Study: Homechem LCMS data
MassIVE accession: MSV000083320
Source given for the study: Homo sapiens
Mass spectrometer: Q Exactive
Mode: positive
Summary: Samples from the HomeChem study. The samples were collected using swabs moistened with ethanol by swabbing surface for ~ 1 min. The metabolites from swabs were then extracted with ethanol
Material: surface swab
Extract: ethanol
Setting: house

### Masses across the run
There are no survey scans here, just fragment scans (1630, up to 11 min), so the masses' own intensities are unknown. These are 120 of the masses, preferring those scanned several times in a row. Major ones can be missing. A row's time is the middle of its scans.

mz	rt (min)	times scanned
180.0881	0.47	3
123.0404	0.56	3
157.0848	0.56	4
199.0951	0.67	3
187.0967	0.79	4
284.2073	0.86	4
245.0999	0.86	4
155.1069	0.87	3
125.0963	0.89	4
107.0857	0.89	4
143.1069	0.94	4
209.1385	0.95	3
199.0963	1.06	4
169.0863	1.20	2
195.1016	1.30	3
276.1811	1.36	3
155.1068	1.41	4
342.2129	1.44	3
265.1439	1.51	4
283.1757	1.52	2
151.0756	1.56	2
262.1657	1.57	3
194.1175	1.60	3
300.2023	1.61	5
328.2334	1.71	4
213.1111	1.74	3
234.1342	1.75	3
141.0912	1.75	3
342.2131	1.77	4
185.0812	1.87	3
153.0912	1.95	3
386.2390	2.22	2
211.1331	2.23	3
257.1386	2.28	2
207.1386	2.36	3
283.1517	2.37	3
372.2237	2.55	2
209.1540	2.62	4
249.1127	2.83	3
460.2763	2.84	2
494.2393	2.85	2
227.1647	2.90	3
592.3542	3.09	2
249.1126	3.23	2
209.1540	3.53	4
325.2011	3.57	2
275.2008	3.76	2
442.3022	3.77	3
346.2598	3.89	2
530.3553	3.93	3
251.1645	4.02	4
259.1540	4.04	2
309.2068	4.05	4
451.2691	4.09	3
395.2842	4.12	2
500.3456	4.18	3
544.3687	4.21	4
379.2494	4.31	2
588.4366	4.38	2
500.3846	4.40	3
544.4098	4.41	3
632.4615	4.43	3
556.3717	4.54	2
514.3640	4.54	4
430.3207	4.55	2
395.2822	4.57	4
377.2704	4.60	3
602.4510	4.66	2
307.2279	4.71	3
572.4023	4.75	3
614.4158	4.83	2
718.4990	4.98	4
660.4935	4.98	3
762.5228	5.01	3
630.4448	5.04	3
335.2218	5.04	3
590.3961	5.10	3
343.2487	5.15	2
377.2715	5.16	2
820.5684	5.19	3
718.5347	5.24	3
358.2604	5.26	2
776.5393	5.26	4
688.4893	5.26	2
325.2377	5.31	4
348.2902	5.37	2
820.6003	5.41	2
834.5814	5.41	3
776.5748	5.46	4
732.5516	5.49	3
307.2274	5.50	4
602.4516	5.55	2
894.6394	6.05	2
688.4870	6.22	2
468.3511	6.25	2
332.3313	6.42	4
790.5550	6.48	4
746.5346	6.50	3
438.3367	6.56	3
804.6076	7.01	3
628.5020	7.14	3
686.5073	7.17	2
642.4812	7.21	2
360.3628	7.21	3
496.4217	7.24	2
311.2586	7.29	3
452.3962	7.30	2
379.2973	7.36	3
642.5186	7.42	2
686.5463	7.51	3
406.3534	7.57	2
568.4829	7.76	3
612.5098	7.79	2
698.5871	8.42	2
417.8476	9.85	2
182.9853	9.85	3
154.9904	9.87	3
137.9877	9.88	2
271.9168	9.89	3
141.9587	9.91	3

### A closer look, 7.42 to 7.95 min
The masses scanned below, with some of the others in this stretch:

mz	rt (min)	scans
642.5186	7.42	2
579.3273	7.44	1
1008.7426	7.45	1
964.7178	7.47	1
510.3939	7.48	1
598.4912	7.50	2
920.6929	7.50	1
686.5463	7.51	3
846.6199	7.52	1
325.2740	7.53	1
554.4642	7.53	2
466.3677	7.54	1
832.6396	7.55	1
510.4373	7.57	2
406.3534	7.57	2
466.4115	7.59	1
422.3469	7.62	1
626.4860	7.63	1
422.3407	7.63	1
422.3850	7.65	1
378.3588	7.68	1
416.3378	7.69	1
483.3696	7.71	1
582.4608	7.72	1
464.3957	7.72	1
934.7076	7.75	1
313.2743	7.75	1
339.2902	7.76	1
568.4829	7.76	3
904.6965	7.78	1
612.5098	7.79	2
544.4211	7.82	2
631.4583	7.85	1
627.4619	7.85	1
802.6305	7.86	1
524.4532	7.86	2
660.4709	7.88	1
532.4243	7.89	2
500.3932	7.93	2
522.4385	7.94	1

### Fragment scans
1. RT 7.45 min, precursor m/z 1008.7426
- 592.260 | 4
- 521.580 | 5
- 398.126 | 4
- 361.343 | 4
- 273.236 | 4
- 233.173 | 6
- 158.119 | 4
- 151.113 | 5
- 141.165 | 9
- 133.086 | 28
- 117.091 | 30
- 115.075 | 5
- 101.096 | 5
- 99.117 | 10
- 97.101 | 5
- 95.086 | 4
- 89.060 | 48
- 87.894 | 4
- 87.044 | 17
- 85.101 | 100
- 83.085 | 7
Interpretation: Ion formula probably C50H106NO18+. This scan alone may not settle the call.
Ranked candidates for C50H102O18 [M+NH4]+:
  0.35 CCCCCCCCCCCCCCCCOCCOCCOCCOCCOCCOCCOCCOCCOCCOCCOCCOCCOCCOCCOCCOCCOCCO
  0.65 something else
Assigned peaks:
  83.085 = C6H11+
  85.101 = C6H13+
  87.044 = C4H7O2+
  89.060 = C4H9O2+
  95.086 = C7H11+
  97.101 = C7H13+
  99.117 = C7H15+
  101.096 = C6H13O+
  115.075 = C6H11O2+
  117.091 = C6H13O2+
  141.165 = C10H21+
  151.113 = C10H15O+

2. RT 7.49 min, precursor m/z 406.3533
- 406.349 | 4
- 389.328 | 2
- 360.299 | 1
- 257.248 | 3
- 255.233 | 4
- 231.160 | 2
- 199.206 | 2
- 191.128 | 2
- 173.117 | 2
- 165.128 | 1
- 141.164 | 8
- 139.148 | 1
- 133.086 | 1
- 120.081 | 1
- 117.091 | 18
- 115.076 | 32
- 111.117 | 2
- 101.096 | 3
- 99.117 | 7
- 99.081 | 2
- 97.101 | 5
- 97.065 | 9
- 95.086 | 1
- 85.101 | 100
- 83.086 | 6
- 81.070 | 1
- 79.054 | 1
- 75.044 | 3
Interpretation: Ion C22H48NO5+, likely [M+NH4]+ of C22H44O5; structure open.
Assigned peaks:
  83.086 = C6H11+
  85.101 = C6H13+
  97.065 = C6H9O+
  97.101 = C7H13+
  99.117 = C7H15+
  115.076 = C6H11O2+
  117.091 = C6H13O2+
  141.164 = C10H21+
  406.349 = precursor

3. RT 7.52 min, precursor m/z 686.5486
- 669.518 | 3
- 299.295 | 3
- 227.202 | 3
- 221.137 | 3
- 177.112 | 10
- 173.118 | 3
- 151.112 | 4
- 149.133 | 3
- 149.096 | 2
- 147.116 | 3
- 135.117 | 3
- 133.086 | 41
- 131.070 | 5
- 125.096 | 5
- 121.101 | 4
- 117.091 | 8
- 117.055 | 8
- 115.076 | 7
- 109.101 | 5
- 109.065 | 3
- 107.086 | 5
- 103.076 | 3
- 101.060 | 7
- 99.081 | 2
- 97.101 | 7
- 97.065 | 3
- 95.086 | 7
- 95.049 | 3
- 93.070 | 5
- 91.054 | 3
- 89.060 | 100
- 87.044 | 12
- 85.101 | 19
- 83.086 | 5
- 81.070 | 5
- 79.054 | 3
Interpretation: Small ions: 117.091 C6H13O2+, 117.055 C5H9O3+, 115.076 C6H11O2+, 109.101 C8H13+, 101.060 C5H9O2+, 97.101 C7H13+, 95.086 C7H11+, 89.060 C4H9O2+, 87.044 C4H7O2+, 85.101 C6H13+, 83.086 C6H11+, 81.070 C6H9+. Possible markers: 89.060 (polyethylene glycol unit).

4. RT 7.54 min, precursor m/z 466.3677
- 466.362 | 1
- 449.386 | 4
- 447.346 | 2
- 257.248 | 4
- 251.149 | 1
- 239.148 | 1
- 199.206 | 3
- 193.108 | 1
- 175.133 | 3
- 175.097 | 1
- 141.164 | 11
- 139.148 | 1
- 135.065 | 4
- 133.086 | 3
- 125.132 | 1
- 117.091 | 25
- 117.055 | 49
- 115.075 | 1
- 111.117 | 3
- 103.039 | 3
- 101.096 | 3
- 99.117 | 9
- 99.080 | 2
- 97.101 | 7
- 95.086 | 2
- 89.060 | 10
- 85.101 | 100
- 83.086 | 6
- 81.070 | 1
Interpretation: Small ions: 141.164 C10H21+, 117.091 C6H13O2+, 117.055 C5H9O3+, 99.117 C7H15+, 97.101 C7H13+, 89.060 C4H9O2+, 85.101 C6H13+, 83.086 C6H11+.

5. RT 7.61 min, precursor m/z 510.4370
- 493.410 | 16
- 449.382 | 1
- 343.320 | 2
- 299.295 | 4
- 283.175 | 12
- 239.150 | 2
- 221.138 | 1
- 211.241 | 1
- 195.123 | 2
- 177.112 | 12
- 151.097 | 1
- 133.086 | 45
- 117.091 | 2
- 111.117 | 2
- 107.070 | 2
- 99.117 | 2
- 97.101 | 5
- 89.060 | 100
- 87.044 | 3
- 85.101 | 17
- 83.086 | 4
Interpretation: [M+NH4]+ of C27H56O7; a weak lead is CCCCCCCCCCCCCCCOCCOCCOCCOCCOCCOCCO or something close to it. Likely class: Organooxygen compounds.
Assigned peaks:
  85.101 = C6H13+
  97.101 = C7H13+
  283.175 = C12H27O7+
  493.410 = C27H57O7+ loss of NH3

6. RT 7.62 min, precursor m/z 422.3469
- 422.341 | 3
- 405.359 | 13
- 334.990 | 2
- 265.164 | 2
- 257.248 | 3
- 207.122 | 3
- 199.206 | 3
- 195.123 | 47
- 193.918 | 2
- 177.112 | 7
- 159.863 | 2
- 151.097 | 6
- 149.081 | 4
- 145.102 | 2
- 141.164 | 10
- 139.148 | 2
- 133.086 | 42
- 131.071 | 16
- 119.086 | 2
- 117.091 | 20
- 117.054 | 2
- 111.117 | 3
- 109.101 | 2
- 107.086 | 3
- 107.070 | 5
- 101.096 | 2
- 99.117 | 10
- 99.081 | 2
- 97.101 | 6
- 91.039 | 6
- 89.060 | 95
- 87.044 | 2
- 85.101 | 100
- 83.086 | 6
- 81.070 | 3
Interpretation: Small ions: 141.164 C10H21+, 131.071 C6H11O3+, 117.091 C6H13O2+, 107.070 C4H11O3+, 99.117 C7H15+, 97.101 C7H13+, 91.039 C3H7O3+, 89.060 C4H9O2+, 85.101 C6H13+, 83.086 C6H11+. Possible markers: 89.060 (polyethylene glycol unit). Tentative formulas, best first: C22H48NO6+ 0.31.

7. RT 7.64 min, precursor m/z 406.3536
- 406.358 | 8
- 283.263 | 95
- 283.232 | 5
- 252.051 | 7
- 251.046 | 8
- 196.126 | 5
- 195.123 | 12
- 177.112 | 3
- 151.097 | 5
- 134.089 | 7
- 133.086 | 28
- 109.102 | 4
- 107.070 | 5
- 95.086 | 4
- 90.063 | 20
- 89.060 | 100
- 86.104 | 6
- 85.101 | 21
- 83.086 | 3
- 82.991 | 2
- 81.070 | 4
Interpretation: Ion C22H48NO5+, likely [M+NH4]+ of C22H44O5; structure open. This scan alone may not settle the call.
Assigned peaks:
  85.101 = C6H13+
  95.086 = C7H11+
  107.070 = C4H11O3+
  151.097 = C6H15O4+
  195.123 = C8H19O5+
  406.358 = precursor

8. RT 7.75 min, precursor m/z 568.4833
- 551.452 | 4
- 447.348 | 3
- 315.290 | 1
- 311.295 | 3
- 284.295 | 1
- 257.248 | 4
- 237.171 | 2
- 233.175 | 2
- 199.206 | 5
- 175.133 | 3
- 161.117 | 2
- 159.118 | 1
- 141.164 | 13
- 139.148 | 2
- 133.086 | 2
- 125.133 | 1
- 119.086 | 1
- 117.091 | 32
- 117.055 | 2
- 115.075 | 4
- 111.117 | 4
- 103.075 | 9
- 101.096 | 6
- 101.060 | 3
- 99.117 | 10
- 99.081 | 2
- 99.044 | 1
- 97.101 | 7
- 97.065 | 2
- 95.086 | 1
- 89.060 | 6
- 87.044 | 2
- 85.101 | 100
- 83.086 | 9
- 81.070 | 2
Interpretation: Small ions: 141.164 C10H21+, 117.091 C6H13O2+, 103.075 C5H11O2+, 101.096 C6H13O+, 99.117 C7H15+, 97.101 C7H13+, 89.060 C4H9O2+, 85.101 C6H13+, 83.086 C6H11+.

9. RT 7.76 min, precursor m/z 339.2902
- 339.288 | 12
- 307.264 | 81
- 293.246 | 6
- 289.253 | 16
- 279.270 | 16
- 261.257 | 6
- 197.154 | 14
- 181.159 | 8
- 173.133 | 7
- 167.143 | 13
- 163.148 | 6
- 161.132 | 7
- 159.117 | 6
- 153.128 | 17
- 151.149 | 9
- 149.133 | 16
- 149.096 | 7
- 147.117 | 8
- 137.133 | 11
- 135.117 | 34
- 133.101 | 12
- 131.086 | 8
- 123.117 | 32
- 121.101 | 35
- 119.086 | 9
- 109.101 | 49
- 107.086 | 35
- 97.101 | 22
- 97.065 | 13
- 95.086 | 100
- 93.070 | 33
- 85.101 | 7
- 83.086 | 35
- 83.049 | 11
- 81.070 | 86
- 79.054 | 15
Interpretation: Ion formula probably C21H39O3+. This scan alone may not settle the call.
Assigned peaks:
  79.054 = C6H7+
  81.070 = C6H9+
  83.049 = C5H7O+
  83.086 = C6H11+
  85.101 = C6H13+
  93.070 = C7H9+
  95.086 = C7H11+
  97.065 = C6H9O+
  97.101 = C7H13+
  107.086 = C8H11+
  109.101 = C8H13+
  119.086 = C9H11+
  121.101 = C9H13+
  123.117 = C9H15+
  131.086 = C10H11+
  135.117 = C10H15+
  137.133 = C10H17+
  147.117 = C11H15+
  149.096 = C10H13O+
  149.133 = C11H17+
  151.149 = C11H19+
  153.128 = C10H17O+
  159.117 = C12H15+
  161.132 = C12H17+
  163.148 = C12H19+
  167.143 = C11H19O+
  173.133 = C13H17+
  181.159 = C12H21O+
  197.154 = C12H21O2+
  261.257 = C19H33+ loss of C2H6O3
  279.270 = C19H35O+ loss of C2H4O2
  289.253 = C20H33O+
  307.264 = C20H35O2+ loss of CH4O
  339.288 = precursor

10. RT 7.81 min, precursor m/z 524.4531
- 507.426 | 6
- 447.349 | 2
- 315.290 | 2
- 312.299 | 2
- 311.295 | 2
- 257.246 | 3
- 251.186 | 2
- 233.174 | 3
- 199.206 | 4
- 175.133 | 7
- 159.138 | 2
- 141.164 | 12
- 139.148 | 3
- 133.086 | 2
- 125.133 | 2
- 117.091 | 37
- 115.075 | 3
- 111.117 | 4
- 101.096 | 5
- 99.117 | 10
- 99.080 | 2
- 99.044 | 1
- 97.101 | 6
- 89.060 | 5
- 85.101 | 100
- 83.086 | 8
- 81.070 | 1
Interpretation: Ion C28H62NO7+, likely [M+NH4]+ of C28H58O7; structure open. Likely class: Organooxygen compounds.
Ranked candidates for C28H58O7 [M+NH4]+:
  0.22 CCCCCCCCCCOCC(C)OCC(C)OCC(C)OCC(C)OCC(C)OCC(C)O (in silico)
  0.78 something else
Assigned peaks:
  83.086 = C6H11+
  85.101 = C6H13+
  97.101 = C7H13+
  99.117 = C7H15+
  101.096 = C6H13O+
  117.091 = C6H13O2+
  141.164 = C10H21+
  175.133 = C9H19O3+
  199.206 = C13H27O+
  507.426 = C28H59O7+ loss of NH3

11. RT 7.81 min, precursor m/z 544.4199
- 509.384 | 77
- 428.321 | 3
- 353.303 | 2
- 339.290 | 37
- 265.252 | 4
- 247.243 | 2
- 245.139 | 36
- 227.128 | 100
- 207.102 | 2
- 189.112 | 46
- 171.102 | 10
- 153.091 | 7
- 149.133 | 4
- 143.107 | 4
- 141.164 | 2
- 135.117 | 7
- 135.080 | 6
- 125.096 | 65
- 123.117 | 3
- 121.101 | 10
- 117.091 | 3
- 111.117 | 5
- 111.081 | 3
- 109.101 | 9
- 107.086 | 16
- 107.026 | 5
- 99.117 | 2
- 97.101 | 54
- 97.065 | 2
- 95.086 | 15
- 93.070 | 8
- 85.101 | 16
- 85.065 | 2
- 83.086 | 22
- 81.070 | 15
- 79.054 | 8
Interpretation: Ion formula probably C30H58NO7+.
Assigned peaks:
  79.054 = C6H7+
  81.070 = C6H9+
  83.086 = C6H11+
  85.101 = C6H13+
  93.070 = C7H9+
  95.086 = C7H11+
  97.101 = C7H13+
  107.086 = C8H11+
  109.101 = C8H13+
  111.117 = C8H15+
  121.101 = C9H13+
  125.096 = C8H13O+
  135.080 = C9H11O+
  135.117 = C10H15+
  143.107 = C8H15O2+
  153.091 = C9H13O2+
  171.102 = C9H15O3+
  189.112 = C9H17O4+
  227.128 = C12H19O4+
  245.139 = C12H21O5+
  265.252 = C18H33O+
  339.290 = C21H39O3+
  509.384 = C30H53O6+ loss of H2O + NH3

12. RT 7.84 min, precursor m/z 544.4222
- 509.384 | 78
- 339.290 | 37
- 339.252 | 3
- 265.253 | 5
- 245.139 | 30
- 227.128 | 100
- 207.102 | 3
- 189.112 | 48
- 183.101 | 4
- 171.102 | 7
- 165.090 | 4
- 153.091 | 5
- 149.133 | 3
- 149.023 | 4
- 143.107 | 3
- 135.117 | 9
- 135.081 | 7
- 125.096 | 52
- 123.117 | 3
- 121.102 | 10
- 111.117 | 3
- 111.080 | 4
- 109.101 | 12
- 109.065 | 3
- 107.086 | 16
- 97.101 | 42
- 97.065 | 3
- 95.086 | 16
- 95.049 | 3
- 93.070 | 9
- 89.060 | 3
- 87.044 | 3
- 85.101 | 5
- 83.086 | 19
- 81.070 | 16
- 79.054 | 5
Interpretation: Ion formula probably C30H58NO7+.
Assigned peaks:
  79.054 = C6H7+
  81.070 = C6H9+
  83.086 = C6H11+
  85.101 = C6H13+
  93.070 = C7H9+
  95.086 = C7H11+
  97.101 = C7H13+
  107.086 = C8H11+
  109.101 = C8H13+
  121.102 = C9H13+
  125.096 = C8H13O+
  135.081 = C9H11O+
  135.117 = C10H15+
  153.091 = C9H13O2+
  171.102 = C9H15O3+
  189.112 = C9H17O4+
  227.128 = C12H19O4+
  245.139 = C12H21O5+
  265.253 = C18H33O+
  339.290 = C21H39O3+
  509.384 = C30H53O6+ loss of H2O + NH3

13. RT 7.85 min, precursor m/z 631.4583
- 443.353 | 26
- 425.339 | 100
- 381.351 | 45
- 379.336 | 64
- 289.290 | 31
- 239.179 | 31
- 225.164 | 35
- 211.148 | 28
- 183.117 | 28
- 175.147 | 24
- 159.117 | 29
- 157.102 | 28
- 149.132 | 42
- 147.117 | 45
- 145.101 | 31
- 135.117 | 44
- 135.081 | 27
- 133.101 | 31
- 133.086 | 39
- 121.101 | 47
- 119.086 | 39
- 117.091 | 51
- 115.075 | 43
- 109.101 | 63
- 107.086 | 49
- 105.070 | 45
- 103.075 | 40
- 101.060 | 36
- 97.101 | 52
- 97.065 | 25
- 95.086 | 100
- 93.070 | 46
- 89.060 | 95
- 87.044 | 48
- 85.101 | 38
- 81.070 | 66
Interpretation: Ion formula probably C38H63O7+.
Assigned peaks:
  81.070 = C6H9+
  85.101 = C6H13+
  87.044 = C4H7O2+
  93.070 = C7H9+
  95.086 = C7H11+
  97.065 = C6H9O+
  97.101 = C7H13+
  101.060 = C5H9O2+
  103.075 = C5H11O2+
  105.070 = C8H9+
  107.086 = C8H11+
  109.101 = C8H13+
  115.075 = C6H11O2+
  117.091 = C6H13O2+
  119.086 = C9H11+
  121.101 = C9H13+
  135.081 = C9H11O+
  135.117 = C10H15+
  145.101 = C11H13+
  147.117 = C11H15+
  149.132 = C11H17+
  157.102 = C12H13+
  159.117 = C12H15+
  175.147 = C13H19+
  183.117 = C14H15+
  211.148 = C16H19+
  225.164 = C17H21+
  289.290 = C21H37+
  379.336 = C28H43+
  381.351 = C28H45+
  443.353 = C29H47O3+

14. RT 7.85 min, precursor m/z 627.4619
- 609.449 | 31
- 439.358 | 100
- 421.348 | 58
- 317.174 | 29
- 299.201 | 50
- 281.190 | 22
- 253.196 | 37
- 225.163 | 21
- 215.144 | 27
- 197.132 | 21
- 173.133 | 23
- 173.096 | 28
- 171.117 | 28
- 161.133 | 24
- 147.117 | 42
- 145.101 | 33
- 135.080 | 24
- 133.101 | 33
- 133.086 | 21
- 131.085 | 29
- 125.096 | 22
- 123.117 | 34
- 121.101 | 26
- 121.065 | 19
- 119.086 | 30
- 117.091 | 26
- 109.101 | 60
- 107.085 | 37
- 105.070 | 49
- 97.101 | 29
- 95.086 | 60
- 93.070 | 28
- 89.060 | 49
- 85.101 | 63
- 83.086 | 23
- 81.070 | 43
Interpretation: Small ions: 173.133 C13H17+, 171.117 C13H15+, 161.133 C12H17+, 147.117 C11H15+, 145.101 C11H13+, 135.080 C9H11O+, 131.085 C10H11+, 125.096 C8H13O+, 123.117 C9H15+, 121.101 C9H13+, 121.065 C8H9O+, 119.086 C9H11+, 117.091 C6H13O2+, 109.101 C8H13+, 107.085 C8H11+, 105.070 C8H9+, 97.101 C7H13+, 95.086 C7H11+, 93.070 C7H9+, 89.060 C4H9O2+, 85.101 C6H13+, 83.086 C6H11+, 81.070 C6H9+. Possible markers: 89.060 (polyethylene glycol unit). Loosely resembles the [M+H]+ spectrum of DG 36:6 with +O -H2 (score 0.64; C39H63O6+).

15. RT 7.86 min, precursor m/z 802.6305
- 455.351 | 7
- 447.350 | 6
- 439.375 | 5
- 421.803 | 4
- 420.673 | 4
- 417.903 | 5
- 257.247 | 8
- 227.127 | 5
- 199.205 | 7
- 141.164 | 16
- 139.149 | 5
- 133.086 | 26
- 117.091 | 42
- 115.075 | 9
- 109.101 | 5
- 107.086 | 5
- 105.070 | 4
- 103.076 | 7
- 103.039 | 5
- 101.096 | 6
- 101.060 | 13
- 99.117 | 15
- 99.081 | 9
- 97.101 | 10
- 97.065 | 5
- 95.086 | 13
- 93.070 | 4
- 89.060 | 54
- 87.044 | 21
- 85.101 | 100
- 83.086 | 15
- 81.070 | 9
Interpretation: Ion C41H88NO13+, likely [M+NH4]+ of C41H84O13; structure open.
Ranked candidates for C41H84O13 [M+NH4]+:
  0.19 CCCCCCCCCCOCC(C)OCC(C)OCC(C)OCC(C)OCC(C)OCC(C)OCC(C)OCCOCCOCCOCCOCCO (in silico)
  0.81 something else
Assigned peaks:
  81.070 = C6H9+
  83.086 = C6H11+
  85.101 = C6H13+
  87.044 = C4H7O2+
  89.060 = C4H9O2+
  93.070 = C7H9+
  95.086 = C7H11+
  97.065 = C6H9O+
  97.101 = C7H13+
  99.081 = C6H11O+
  99.117 = C7H15+
  101.060 = C5H9O2+
  101.096 = C6H13O+
  103.039 = C4H7O3+
  103.076 = C5H11O2+
  105.070 = C8H9+
  107.086 = C8H11+
  109.101 = C8H13+
  115.075 = C6H11O2+
  117.091 = C6H13O2+
  139.149 = C10H19+
  141.164 = C10H21+
  227.127 = C12H19O4+

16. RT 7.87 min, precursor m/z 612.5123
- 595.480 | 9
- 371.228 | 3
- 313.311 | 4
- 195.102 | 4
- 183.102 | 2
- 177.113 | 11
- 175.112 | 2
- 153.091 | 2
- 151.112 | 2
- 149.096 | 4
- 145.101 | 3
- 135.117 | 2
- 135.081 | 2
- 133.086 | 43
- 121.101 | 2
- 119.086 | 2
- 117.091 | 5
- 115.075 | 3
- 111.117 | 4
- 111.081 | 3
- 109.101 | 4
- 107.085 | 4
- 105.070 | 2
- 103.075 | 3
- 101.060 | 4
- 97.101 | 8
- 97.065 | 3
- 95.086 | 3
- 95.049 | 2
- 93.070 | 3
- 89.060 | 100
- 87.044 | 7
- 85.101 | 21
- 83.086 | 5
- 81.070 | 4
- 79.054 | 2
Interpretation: Small ions: 97.101 C7H13+, 89.060 C4H9O2+, 87.044 C4H7O2+, 85.101 C6H13+, 83.086 C6H11+. Possible markers: 89.060 (polyethylene glycol unit).

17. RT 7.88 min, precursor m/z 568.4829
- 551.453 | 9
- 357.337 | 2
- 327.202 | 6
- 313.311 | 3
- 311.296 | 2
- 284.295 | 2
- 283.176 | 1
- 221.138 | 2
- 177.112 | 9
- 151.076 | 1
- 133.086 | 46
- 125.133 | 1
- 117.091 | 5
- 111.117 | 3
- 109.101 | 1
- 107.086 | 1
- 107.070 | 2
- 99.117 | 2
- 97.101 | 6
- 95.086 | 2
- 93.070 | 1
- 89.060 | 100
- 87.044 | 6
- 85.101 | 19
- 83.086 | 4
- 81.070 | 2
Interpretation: Small ions: 117.091 C6H13O2+, 97.101 C7H13+, 89.060 C4H9O2+, 87.044 C4H7O2+, 85.101 C6H13+. Possible markers: 89.060 (polyethylene glycol unit).

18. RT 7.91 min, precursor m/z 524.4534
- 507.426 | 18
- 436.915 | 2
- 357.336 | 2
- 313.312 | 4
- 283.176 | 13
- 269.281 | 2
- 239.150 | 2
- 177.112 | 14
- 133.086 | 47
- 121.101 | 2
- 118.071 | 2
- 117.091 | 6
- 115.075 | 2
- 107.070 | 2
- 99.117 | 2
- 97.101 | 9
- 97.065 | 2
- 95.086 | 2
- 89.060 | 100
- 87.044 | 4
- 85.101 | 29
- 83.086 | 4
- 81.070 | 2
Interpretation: [M+NH4]+ of C28H58O7; a weak lead is CCCCCCCCCCCCCCCCOCCOCCOCCOCCOCCOCCO or something close to it. Likely class: Organooxygen compounds.
Assigned peaks:
  83.086 = C6H11+
  85.101 = C6H13+
  97.101 = C7H13+
  117.091 = C6H13O2+
  283.176 = C12H27O7+
  507.426 = C28H59O7+ loss of NH3

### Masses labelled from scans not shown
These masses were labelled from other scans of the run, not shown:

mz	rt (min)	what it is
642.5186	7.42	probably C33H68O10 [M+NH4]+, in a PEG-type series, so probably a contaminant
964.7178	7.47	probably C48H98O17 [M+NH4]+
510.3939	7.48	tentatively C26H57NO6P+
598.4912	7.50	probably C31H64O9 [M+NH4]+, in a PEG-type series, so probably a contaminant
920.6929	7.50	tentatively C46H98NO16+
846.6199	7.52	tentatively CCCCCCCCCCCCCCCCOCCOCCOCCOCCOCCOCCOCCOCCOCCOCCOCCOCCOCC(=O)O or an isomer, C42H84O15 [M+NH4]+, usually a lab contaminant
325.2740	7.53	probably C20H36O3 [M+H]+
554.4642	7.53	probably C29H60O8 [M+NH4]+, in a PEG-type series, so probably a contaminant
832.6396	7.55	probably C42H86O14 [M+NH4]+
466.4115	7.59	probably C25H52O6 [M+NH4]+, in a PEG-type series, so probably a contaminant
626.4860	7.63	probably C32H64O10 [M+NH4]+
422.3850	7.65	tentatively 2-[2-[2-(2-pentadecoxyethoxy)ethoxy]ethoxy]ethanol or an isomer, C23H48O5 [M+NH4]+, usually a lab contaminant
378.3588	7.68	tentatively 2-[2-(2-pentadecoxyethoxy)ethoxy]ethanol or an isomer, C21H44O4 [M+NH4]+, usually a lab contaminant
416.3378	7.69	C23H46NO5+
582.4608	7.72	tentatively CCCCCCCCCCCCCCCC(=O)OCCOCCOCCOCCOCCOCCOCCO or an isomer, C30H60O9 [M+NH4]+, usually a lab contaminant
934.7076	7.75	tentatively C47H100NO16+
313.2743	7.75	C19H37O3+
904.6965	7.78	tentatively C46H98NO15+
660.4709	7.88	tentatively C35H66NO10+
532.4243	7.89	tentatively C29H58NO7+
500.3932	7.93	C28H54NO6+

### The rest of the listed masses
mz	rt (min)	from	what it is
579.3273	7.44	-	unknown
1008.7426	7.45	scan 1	tentatively C50H106NO18+
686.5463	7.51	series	probably a PEG-type polymer or detergent, in a series with steps of C2H4O
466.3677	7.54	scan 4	unknown
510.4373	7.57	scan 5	tentatively CCCCCCCCCCCCCCCOCCOCCOCCOCCOCCOCCO or an isomer, C27H56O7 [M+NH4]+, usually a lab contaminant
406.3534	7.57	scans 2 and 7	probably C22H44O5 [M+NH4]+
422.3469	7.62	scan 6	unknown
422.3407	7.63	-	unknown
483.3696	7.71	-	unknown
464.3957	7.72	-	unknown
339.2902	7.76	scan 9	tentatively C21H39O3+
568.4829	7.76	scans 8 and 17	unknown
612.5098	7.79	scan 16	unknown
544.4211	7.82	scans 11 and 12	tentatively C30H58NO7+
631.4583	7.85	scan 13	tentatively C38H63O7+
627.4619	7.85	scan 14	unknown
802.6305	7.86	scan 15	probably C41H84O13 [M+NH4]+
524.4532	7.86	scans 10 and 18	tentatively CCCCCCCCCCCCCCCCOCCOCCOCCOCCOCCOCCO or an isomer, C28H58O7 [M+NH4]+, usually a lab contaminant
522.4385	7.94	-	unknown